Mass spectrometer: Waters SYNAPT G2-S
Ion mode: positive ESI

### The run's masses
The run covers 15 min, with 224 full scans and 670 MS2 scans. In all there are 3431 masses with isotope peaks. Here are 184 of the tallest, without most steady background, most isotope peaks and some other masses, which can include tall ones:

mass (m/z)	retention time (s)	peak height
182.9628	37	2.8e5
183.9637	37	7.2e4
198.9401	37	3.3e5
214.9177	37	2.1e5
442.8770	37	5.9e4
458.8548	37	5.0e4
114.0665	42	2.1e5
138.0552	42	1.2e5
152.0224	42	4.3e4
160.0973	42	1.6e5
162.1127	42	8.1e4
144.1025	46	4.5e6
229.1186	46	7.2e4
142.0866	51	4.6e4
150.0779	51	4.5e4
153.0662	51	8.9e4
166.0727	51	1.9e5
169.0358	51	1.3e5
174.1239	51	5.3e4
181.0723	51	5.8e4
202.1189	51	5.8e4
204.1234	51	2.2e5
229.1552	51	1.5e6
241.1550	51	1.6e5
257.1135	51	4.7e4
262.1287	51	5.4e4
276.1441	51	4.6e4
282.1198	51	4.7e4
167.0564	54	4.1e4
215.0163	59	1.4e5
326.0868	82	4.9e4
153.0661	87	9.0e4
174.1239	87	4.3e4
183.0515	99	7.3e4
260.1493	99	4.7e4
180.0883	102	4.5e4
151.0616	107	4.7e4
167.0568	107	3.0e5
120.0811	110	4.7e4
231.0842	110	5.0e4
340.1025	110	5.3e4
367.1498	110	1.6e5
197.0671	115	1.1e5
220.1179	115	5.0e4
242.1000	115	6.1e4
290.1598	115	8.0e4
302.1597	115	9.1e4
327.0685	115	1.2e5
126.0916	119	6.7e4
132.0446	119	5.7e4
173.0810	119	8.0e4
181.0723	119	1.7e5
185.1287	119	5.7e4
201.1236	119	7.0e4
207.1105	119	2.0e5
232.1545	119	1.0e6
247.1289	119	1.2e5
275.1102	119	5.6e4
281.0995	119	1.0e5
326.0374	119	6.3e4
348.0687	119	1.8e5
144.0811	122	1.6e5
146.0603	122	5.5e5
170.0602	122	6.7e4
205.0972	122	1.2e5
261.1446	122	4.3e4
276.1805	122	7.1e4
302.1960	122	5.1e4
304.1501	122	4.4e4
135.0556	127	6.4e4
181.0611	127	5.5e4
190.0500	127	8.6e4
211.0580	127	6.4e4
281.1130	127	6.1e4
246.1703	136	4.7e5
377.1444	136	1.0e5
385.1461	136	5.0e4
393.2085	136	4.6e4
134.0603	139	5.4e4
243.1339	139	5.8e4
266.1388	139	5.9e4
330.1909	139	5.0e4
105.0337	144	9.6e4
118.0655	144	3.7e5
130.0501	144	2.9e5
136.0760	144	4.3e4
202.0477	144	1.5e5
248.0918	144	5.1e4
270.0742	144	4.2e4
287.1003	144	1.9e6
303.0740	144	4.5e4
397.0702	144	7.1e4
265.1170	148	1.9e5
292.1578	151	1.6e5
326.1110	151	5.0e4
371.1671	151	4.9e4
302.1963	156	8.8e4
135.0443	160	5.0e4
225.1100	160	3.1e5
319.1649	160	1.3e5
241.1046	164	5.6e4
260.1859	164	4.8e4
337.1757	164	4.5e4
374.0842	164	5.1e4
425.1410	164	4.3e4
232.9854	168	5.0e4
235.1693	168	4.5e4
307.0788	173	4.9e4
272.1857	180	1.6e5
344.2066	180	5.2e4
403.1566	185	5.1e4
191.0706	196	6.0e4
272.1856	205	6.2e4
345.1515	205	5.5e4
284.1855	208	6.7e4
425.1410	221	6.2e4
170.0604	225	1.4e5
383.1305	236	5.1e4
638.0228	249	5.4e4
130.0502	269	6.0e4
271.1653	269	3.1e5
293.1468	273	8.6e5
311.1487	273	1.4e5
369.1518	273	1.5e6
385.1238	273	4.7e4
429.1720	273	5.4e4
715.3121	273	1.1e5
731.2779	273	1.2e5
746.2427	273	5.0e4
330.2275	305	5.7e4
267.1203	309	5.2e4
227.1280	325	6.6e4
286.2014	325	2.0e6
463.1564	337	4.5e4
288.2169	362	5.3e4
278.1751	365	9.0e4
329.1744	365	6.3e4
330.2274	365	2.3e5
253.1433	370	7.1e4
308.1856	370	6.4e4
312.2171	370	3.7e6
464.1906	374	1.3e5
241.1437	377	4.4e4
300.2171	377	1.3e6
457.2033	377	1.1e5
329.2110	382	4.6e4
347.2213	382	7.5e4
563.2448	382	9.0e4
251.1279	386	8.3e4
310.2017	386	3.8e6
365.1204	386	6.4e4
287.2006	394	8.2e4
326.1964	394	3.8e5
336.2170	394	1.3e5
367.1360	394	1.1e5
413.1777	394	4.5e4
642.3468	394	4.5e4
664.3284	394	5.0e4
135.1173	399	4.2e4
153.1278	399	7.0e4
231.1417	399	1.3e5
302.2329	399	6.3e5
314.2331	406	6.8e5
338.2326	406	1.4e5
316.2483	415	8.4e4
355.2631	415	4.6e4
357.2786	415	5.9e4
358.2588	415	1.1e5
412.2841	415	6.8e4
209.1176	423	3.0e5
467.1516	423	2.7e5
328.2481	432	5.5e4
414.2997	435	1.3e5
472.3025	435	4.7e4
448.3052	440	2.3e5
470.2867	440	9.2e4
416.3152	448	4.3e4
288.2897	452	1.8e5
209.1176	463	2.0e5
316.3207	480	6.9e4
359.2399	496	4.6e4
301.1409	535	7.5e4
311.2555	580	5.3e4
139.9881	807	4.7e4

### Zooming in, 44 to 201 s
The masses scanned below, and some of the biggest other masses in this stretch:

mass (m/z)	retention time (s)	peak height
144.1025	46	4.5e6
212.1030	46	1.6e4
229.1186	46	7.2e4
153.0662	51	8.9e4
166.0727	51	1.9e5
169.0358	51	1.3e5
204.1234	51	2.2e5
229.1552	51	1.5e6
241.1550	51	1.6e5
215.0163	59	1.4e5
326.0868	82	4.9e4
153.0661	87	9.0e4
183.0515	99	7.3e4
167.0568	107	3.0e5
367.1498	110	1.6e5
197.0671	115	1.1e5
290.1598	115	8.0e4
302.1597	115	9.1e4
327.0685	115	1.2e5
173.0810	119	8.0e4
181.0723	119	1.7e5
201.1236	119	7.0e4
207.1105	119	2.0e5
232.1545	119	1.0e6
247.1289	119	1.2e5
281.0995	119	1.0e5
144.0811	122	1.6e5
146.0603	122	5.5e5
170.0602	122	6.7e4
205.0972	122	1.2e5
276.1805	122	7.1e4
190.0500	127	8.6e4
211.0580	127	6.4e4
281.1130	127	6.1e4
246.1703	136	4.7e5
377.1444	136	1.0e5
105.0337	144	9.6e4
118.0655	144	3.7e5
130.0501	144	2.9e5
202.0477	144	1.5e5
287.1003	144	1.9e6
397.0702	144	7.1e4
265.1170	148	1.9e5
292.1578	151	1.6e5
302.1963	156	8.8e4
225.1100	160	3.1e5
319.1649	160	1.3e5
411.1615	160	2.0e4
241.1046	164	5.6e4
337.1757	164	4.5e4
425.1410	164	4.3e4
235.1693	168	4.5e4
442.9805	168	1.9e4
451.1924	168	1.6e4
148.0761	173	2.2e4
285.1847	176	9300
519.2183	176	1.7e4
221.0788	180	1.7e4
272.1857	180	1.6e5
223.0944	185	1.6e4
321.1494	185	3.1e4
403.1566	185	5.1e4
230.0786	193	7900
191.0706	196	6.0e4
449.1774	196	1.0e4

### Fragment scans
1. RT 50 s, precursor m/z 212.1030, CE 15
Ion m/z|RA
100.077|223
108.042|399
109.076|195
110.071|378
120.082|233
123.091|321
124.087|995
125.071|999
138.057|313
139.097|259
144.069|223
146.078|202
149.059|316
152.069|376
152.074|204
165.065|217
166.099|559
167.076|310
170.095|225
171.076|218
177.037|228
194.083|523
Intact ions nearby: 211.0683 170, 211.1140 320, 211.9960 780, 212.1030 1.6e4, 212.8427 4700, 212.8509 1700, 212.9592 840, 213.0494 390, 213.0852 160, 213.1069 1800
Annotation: Best ion formula, uncertain: C9H14N3O3+.
Structure candidates for C9H13N3O3 [M+H]+, most likely first:
N-Acetyl-1-methyl-histidine, CC(=O)NC(Cc1cn(C)cn1)C(=O)O, p=29%
N-Acetyl-3-methylhistidine, CC(=O)NC(Cc1cncn1C)C(=O)O, p=6%
something else, p=65%
Annotated peaks:
171.076: C7H11N2O3+ (loss of C2H3N)
166.099: C8H12N3O+ (loss of CH2O2)
165.065: C8H9N2O2+ (loss of CH5NO)
125.071: C6H9N2O+ (loss of C3H5NO2)
124.087: C6H10N3+ (loss of C3H4O3)
123.091: C7H11N2+ (loss of C2H3NO3)
120.082: C8H10N+ (loss of CH4N2O3)
110.071: C5H8N3+ (loss of C4H6O3)
109.076: C6H9N2+ (loss of C3H5NO3)
100.077: C5H10NO+ (loss of C4H4N2O2)

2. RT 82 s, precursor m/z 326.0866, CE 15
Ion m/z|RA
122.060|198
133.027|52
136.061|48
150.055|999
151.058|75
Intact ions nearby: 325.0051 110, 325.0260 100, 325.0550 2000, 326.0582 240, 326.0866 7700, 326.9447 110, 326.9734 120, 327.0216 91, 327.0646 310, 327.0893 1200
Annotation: Ion C14H16NO8+, likely [M+H]+ of C14H15NO8; structure open. Likely class: Organooxygen compounds.
Annotated peaks:
150.055: C8H8NO2+ (loss of C6H8O6)
136.061: C4H10NO4+ (loss of C10H6O4)
133.027: C8H5O2+ (loss of C6H11NO6)
122.060: C7H8NO+

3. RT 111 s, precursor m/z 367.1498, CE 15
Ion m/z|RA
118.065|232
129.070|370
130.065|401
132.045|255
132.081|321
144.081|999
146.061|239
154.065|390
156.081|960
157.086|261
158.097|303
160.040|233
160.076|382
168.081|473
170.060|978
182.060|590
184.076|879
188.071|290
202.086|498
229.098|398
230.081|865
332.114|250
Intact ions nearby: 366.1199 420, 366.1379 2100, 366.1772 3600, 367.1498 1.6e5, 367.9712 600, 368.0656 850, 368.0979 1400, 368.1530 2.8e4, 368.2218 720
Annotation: Formula C17H22N2O7, ion [M+H]+. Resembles 1-beta-D-Glucopyranosyl-L-tryptophan (C1(n2cc(CC(N)C(=O)O)c3ccccc32)OC(CO)C(O)C(O)C1O) but not peak for peak; possibly an isomer.
Annotated peaks:
332.114: C17H18NO6+ (loss of H2O + NH3)
230.081: C13H12NO3+ (loss of C4H11NO4)
229.098: C13H13N2O2+ (loss of C4H10O5)
202.086: C12H12NO2+ (loss of C5H11NO5)
188.071: C11H10NO2+ (loss of C6H13NO5)
184.076: C12H10NO+ (loss of C5H13NO6)
182.060: C12H8NO+
170.060: C11H8NO+ (loss of C6H15NO6)
168.081: C12H10N+ (loss of C5H13NO7)
160.076: C10H10NO+
158.097: C11H12N+
156.081: C11H10N+
146.061: C9H8NO+
144.081: C10H10N+
132.081: C9H10N+
130.065: C9H8N+
129.070: C10H9+
118.065: C8H8N+

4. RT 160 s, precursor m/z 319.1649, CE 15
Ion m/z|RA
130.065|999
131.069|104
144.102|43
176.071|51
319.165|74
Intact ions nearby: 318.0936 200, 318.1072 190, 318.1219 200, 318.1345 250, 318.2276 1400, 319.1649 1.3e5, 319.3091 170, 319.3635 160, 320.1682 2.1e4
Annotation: [M+H]+ of C17H22N2O4; best candidate, uncertain: C[N+](C)(C)CC(CC(=O)[O-])OC(=O)Cc1c[nH]c2ccccc12.
Structure candidates for C17H22N2O4 [M+H]+, most likely first:
C[N+](C)(C)CC(CC(=O)[O-])OC(=O)Cc1c[nH]c2ccccc12, p=62%
something else, p=38%
Annotated peaks:
319.165: C17H23N2O4+ (precursor)
176.071: C10H10NO2+ (loss of C7H13NO2)
144.102: C7H14NO2+ (loss of C10H9NO2)
130.065: C9H8N+ (loss of C8H15NO4)

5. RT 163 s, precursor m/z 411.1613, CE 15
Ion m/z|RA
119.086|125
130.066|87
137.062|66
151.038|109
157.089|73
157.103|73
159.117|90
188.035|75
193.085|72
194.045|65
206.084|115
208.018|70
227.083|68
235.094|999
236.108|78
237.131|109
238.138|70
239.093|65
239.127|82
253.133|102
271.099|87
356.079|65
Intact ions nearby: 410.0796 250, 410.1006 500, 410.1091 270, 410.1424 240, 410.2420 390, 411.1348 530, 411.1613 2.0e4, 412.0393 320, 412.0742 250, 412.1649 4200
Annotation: By mass alone: 159.117 C12H15+, 130.066 C9H8N+, 119.086 C9H11+.

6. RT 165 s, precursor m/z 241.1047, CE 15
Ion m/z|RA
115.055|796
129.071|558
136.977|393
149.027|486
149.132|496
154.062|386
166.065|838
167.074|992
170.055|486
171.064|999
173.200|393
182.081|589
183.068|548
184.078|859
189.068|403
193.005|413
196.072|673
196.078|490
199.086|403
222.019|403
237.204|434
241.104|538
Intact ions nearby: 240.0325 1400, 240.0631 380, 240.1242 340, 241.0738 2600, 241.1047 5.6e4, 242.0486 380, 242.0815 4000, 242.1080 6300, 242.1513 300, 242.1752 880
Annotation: By mass alone: 170.055 C6H8N3O3+, 115.055 C9H7+.

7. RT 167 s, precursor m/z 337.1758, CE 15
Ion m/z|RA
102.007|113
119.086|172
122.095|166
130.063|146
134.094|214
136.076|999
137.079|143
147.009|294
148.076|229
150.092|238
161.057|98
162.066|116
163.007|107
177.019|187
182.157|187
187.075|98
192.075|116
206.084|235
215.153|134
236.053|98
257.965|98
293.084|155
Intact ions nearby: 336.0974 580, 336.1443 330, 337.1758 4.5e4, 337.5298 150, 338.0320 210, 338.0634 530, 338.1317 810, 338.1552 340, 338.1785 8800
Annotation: Best ion formula, uncertain: C17H25N2O5+. This ion alone may not settle the call.
Annotated peaks:
187.075: C12H11O2+ (loss of C5H14N2O3)
177.019: C9H5O4+ (loss of C8H20N2O)
161.057: C5H9N2O4+ (loss of C12H16O)
150.092: C9H12NO+ (loss of C8H13NO4)
148.076: C9H10NO+ (loss of C8H15NO4)
136.076: C8H10NO+
119.086: C9H11+

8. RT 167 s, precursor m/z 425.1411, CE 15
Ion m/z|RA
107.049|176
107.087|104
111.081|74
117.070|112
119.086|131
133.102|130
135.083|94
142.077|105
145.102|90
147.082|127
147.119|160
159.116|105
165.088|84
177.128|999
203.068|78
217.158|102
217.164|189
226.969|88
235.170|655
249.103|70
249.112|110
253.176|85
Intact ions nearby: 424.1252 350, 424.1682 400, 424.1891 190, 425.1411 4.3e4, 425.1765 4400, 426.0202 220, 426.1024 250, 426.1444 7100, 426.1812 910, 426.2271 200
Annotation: Neutral losses: C6H8O6 to 249.112. By mass alone: 145.102 C11H13+, 133.102 C10H13+, 119.086 C9H11+, 117.070 C9H9+, 107.087 C8H11+. Tentative formulas, best first: C16H29N2O7S2+ 0.08.

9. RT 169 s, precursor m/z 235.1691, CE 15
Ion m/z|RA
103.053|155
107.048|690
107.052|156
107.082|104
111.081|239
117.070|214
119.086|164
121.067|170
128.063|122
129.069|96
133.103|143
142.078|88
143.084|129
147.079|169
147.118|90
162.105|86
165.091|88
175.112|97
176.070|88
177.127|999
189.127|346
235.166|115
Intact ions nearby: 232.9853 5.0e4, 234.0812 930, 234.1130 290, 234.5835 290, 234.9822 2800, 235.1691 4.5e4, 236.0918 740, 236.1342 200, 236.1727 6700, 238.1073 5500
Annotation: Ion C15H23O2+, likely [M+H]+ of C15H22O2; structure open.
Annotated peaks:
189.127: C13H17O+ (loss of C2H6O)
177.127: C12H17O+ (loss of C3H6O)
175.112: C12H15O+ (loss of C3H8O)
165.091: C10H13O2+ (loss of C5H10)
147.118: C11H15+ (loss of C4H8O2)
129.069: C10H9+
119.086: C9H11+ (loss of C6H12O2)
117.070: C9H9+ (loss of C6H14O2)
111.081: C7H11O+ (loss of C8H12O)
107.048: C7H7O+ (loss of C8H16O)
103.053: C8H7+ (loss of C7H16O2)

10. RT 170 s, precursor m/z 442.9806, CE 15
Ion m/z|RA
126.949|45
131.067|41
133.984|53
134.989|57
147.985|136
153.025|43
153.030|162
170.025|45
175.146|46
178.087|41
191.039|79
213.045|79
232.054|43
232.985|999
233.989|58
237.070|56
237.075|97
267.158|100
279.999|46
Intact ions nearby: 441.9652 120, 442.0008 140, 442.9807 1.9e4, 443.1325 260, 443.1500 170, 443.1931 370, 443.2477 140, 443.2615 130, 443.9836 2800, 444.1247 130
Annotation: Reads as inorganic or metal-containing ion. A better scan would help confirm this.

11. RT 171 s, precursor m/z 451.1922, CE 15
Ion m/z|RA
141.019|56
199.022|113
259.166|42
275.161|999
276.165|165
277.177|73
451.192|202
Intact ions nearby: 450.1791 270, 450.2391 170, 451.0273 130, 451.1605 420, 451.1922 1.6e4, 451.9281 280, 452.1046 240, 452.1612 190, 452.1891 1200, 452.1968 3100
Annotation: Ion C21H32NaO9+, likely [M+Na]+ of C21H32O9; structure open.
Annotated peaks:
451.192: C21H32NaO9+ (precursor)
277.177: C15H26NaO3+ (loss of C6H6O6)
275.161: C15H24NaO3+ (loss of C6H8O6)
259.166: C15H24NaO2+ (loss of C6H8O7)
141.019: C6H5O4+

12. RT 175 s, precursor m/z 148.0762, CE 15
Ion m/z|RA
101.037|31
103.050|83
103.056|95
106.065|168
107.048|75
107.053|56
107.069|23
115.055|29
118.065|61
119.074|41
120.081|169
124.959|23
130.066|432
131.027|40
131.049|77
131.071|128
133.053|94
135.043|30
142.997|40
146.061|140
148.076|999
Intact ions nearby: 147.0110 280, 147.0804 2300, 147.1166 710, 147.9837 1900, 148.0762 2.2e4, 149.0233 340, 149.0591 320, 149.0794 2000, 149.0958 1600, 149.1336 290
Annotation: Ion C9H10NO+, likely [M+H]+ of C9H9NO; structure open.
Annotated peaks:
148.076: C9H10NO+ (precursor)
131.049: C9H7O+ (loss of NH3)
130.066: C9H8N+ (loss of H2O)
120.081: C8H10N+ (loss of CO)
118.065: C8H8N+ (loss of CH2O)
107.048: C7H7O+ (loss of C2H3N)
106.065: C7H8N+ (loss of C2H2O)

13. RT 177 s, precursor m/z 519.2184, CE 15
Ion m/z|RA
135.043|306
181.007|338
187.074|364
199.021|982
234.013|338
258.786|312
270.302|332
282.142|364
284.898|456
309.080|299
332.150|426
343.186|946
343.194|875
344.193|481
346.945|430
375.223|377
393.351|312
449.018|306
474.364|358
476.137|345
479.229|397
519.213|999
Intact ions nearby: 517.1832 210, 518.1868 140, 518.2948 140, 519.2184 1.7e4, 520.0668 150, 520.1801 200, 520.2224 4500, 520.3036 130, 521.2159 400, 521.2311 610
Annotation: Best ion formula, uncertain: C25H36NaO10+. A better scan would help confirm this.

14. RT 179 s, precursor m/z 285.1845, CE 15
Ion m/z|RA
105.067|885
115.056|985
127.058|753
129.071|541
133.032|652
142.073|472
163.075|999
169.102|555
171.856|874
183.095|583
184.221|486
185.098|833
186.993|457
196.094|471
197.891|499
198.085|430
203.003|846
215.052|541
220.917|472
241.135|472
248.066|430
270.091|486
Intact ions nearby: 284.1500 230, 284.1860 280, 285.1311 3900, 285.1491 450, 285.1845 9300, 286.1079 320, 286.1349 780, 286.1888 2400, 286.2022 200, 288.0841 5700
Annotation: Best ion formula, uncertain: C19H25O2+. Much of the strong signal is not assigned to this ion.

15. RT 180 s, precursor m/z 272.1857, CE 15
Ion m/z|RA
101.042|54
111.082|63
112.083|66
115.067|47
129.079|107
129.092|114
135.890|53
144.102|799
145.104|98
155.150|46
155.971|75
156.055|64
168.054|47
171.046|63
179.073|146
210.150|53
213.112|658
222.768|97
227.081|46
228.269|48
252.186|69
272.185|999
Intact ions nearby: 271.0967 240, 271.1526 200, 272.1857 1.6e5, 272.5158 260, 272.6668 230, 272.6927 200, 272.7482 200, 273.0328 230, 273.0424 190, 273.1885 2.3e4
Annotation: Neutral losses: C3H9N to 213.112. Tentative formulas, best first: C14H26NO4+ 0.30.

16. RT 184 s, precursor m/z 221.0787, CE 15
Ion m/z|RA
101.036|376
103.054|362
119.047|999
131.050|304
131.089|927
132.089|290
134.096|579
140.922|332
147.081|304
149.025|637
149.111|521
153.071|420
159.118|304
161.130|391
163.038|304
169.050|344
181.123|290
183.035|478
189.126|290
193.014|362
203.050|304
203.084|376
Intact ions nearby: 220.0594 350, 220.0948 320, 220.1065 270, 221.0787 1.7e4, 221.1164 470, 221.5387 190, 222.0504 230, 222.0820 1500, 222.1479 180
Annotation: No annotation.

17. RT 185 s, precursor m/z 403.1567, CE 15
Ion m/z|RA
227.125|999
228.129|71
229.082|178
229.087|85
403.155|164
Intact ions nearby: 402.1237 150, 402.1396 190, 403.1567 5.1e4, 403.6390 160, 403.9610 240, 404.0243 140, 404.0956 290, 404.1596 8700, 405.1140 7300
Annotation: Best ion formula, uncertain: C16H28NaO10+.
Annotated peaks:
403.155: C16H28NaO10+ (precursor)
229.087: C14H13O3+
227.125: C10H20NaO4+ (loss of C6H8O6)

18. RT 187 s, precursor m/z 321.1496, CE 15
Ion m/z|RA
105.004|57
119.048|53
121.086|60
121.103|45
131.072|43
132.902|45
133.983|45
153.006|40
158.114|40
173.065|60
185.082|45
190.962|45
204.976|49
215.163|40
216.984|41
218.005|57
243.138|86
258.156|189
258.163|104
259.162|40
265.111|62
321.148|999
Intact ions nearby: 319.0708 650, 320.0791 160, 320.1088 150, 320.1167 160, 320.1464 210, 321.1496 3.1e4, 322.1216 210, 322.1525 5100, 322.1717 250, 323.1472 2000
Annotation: By mass alone: 121.086 C5H13O3+.

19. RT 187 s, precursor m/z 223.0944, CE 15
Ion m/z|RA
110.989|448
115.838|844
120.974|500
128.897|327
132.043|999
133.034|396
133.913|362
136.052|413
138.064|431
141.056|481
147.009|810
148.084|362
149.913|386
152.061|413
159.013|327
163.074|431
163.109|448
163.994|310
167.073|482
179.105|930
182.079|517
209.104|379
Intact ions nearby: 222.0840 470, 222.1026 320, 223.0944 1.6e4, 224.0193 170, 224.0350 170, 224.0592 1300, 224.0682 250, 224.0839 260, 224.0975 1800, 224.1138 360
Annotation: Neutral losses: CO2 to 179.105, C2H4O2 to 163.074.

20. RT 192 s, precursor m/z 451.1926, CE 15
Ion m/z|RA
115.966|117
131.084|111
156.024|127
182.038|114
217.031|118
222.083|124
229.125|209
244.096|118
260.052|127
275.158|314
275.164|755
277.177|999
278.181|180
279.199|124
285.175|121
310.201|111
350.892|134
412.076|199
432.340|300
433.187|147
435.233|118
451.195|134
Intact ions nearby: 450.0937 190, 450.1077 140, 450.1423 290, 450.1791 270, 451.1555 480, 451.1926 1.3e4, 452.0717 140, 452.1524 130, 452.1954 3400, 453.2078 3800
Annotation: Best ion formula, uncertain: C21H32NaO9+. This spectrum alone may not be enough to confirm it.

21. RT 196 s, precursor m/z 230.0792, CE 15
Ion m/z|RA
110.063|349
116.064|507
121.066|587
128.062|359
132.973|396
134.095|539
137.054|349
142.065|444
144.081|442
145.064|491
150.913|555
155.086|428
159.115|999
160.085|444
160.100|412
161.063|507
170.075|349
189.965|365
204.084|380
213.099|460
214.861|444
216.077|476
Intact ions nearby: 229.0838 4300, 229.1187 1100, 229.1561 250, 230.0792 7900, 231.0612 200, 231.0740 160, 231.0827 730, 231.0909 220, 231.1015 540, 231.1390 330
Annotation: Best ion formula, uncertain: C11H13NNaO3+. This ion alone may not settle the call. Much of the strong signal is not assigned to this ion.

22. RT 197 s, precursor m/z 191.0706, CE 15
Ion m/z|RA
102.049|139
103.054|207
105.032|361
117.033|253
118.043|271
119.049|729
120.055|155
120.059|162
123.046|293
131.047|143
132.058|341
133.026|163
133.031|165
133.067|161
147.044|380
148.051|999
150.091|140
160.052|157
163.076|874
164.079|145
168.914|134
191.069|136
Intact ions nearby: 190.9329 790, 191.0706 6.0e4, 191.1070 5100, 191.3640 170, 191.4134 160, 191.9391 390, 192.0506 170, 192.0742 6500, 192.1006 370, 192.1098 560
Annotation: Composition C11H11O3+; not identified further.
Annotated peaks:
191.069: C11H11O3+ (precursor)
163.076: C10H11O2+ (loss of CO)
147.044: C9H7O2+ (loss of C2H4O)
119.049: C8H7O+ (loss of C3H4O2)
117.033: C8H5O+ (loss of C3H6O2)
105.032: C7H5O+ (loss of C4H6O2)
103.054: C8H7+ (loss of C3H4O3)

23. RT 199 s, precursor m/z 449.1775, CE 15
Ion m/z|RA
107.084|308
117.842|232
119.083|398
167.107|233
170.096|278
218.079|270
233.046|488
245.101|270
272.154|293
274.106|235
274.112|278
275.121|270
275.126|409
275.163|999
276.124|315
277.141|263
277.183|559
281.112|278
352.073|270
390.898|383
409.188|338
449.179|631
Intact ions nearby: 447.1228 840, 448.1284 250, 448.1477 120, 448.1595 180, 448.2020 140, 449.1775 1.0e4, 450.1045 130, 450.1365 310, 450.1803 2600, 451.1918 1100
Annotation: Ion C21H30NaO9+, likely [M+Na]+ of C21H30O9; structure open. A better scan would help confirm this.
Annotated peaks:
449.179: C21H30NaO9+ (precursor)
409.188: C21H29O8+ (loss of HNaO)
277.141: C14H22NaO4+ (loss of C7H8O5)
233.046: C12H9O5+
167.107: C10H15O2+

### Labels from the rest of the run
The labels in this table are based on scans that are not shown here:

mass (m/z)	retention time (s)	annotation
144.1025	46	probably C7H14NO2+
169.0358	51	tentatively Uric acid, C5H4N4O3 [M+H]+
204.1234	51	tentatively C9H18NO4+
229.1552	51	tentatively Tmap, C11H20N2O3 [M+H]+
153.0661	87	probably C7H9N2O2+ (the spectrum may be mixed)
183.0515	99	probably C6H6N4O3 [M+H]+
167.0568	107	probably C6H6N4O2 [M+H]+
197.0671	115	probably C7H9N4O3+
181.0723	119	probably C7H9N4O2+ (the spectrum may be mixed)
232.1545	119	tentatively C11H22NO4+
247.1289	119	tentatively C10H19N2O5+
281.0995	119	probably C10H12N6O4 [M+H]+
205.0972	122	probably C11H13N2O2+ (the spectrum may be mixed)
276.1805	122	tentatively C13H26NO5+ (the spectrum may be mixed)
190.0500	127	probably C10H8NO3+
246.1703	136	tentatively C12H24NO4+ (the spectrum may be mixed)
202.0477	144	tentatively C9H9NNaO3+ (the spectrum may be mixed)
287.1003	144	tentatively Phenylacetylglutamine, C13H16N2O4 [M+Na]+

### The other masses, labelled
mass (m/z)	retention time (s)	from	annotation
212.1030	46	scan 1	tentatively C9H14N3O3+
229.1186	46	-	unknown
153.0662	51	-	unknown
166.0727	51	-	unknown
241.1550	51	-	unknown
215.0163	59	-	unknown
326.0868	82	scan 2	probably C14H15NO8 [M+H]+
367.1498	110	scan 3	tentatively 1-beta-D-Glucopyranosyl-L-tryptophan or an isomer, C17H22N2O7 [M+H]+
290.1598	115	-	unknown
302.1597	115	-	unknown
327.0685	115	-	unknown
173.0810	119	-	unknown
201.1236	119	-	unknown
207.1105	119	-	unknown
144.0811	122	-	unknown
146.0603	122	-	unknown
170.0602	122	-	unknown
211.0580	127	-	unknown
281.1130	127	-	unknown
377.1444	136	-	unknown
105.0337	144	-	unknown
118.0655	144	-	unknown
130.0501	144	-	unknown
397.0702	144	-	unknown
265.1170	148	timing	probably [M+H]+ of the molecule that gives 287.1003 (tentatively Phenylacetylglutamine)
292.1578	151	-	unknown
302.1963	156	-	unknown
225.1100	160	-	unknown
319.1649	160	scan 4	tentatively C[N+](C)(C)CC(CC(=O)[O-])OC(=O)Cc1c[nH]c2ccccc12, C17H22N2O4 [M+H]+
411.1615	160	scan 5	unknown
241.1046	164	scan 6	unknown
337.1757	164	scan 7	tentatively C17H25N2O5+
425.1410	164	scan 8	unknown
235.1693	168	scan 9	probably C15H22O2 [M+H]+
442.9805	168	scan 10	probably an inorganic or metal-containing ion
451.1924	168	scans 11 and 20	probably C21H32O9 [M+Na]+
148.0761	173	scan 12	probably C9H9NO [M+H]+
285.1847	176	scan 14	tentatively C19H25O2+ (the spectrum may be mixed)
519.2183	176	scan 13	tentatively C25H36NaO10+
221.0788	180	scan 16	unknown
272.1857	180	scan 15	unknown
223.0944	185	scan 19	unknown
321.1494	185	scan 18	unknown
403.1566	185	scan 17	tentatively C16H28NaO10+
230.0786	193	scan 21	tentatively C11H13NNaO3+ (the spectrum may be mixed)
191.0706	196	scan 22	C11H11O3+
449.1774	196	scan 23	probably C21H30O9 [M+Na]+

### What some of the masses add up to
- At 144 s, 2 masses probably come from one molecule, tentatively Phenylacetylglutamine (C13H16N2O4): 287.1003 [M+Na]+ and 265.1170 [M+H]+.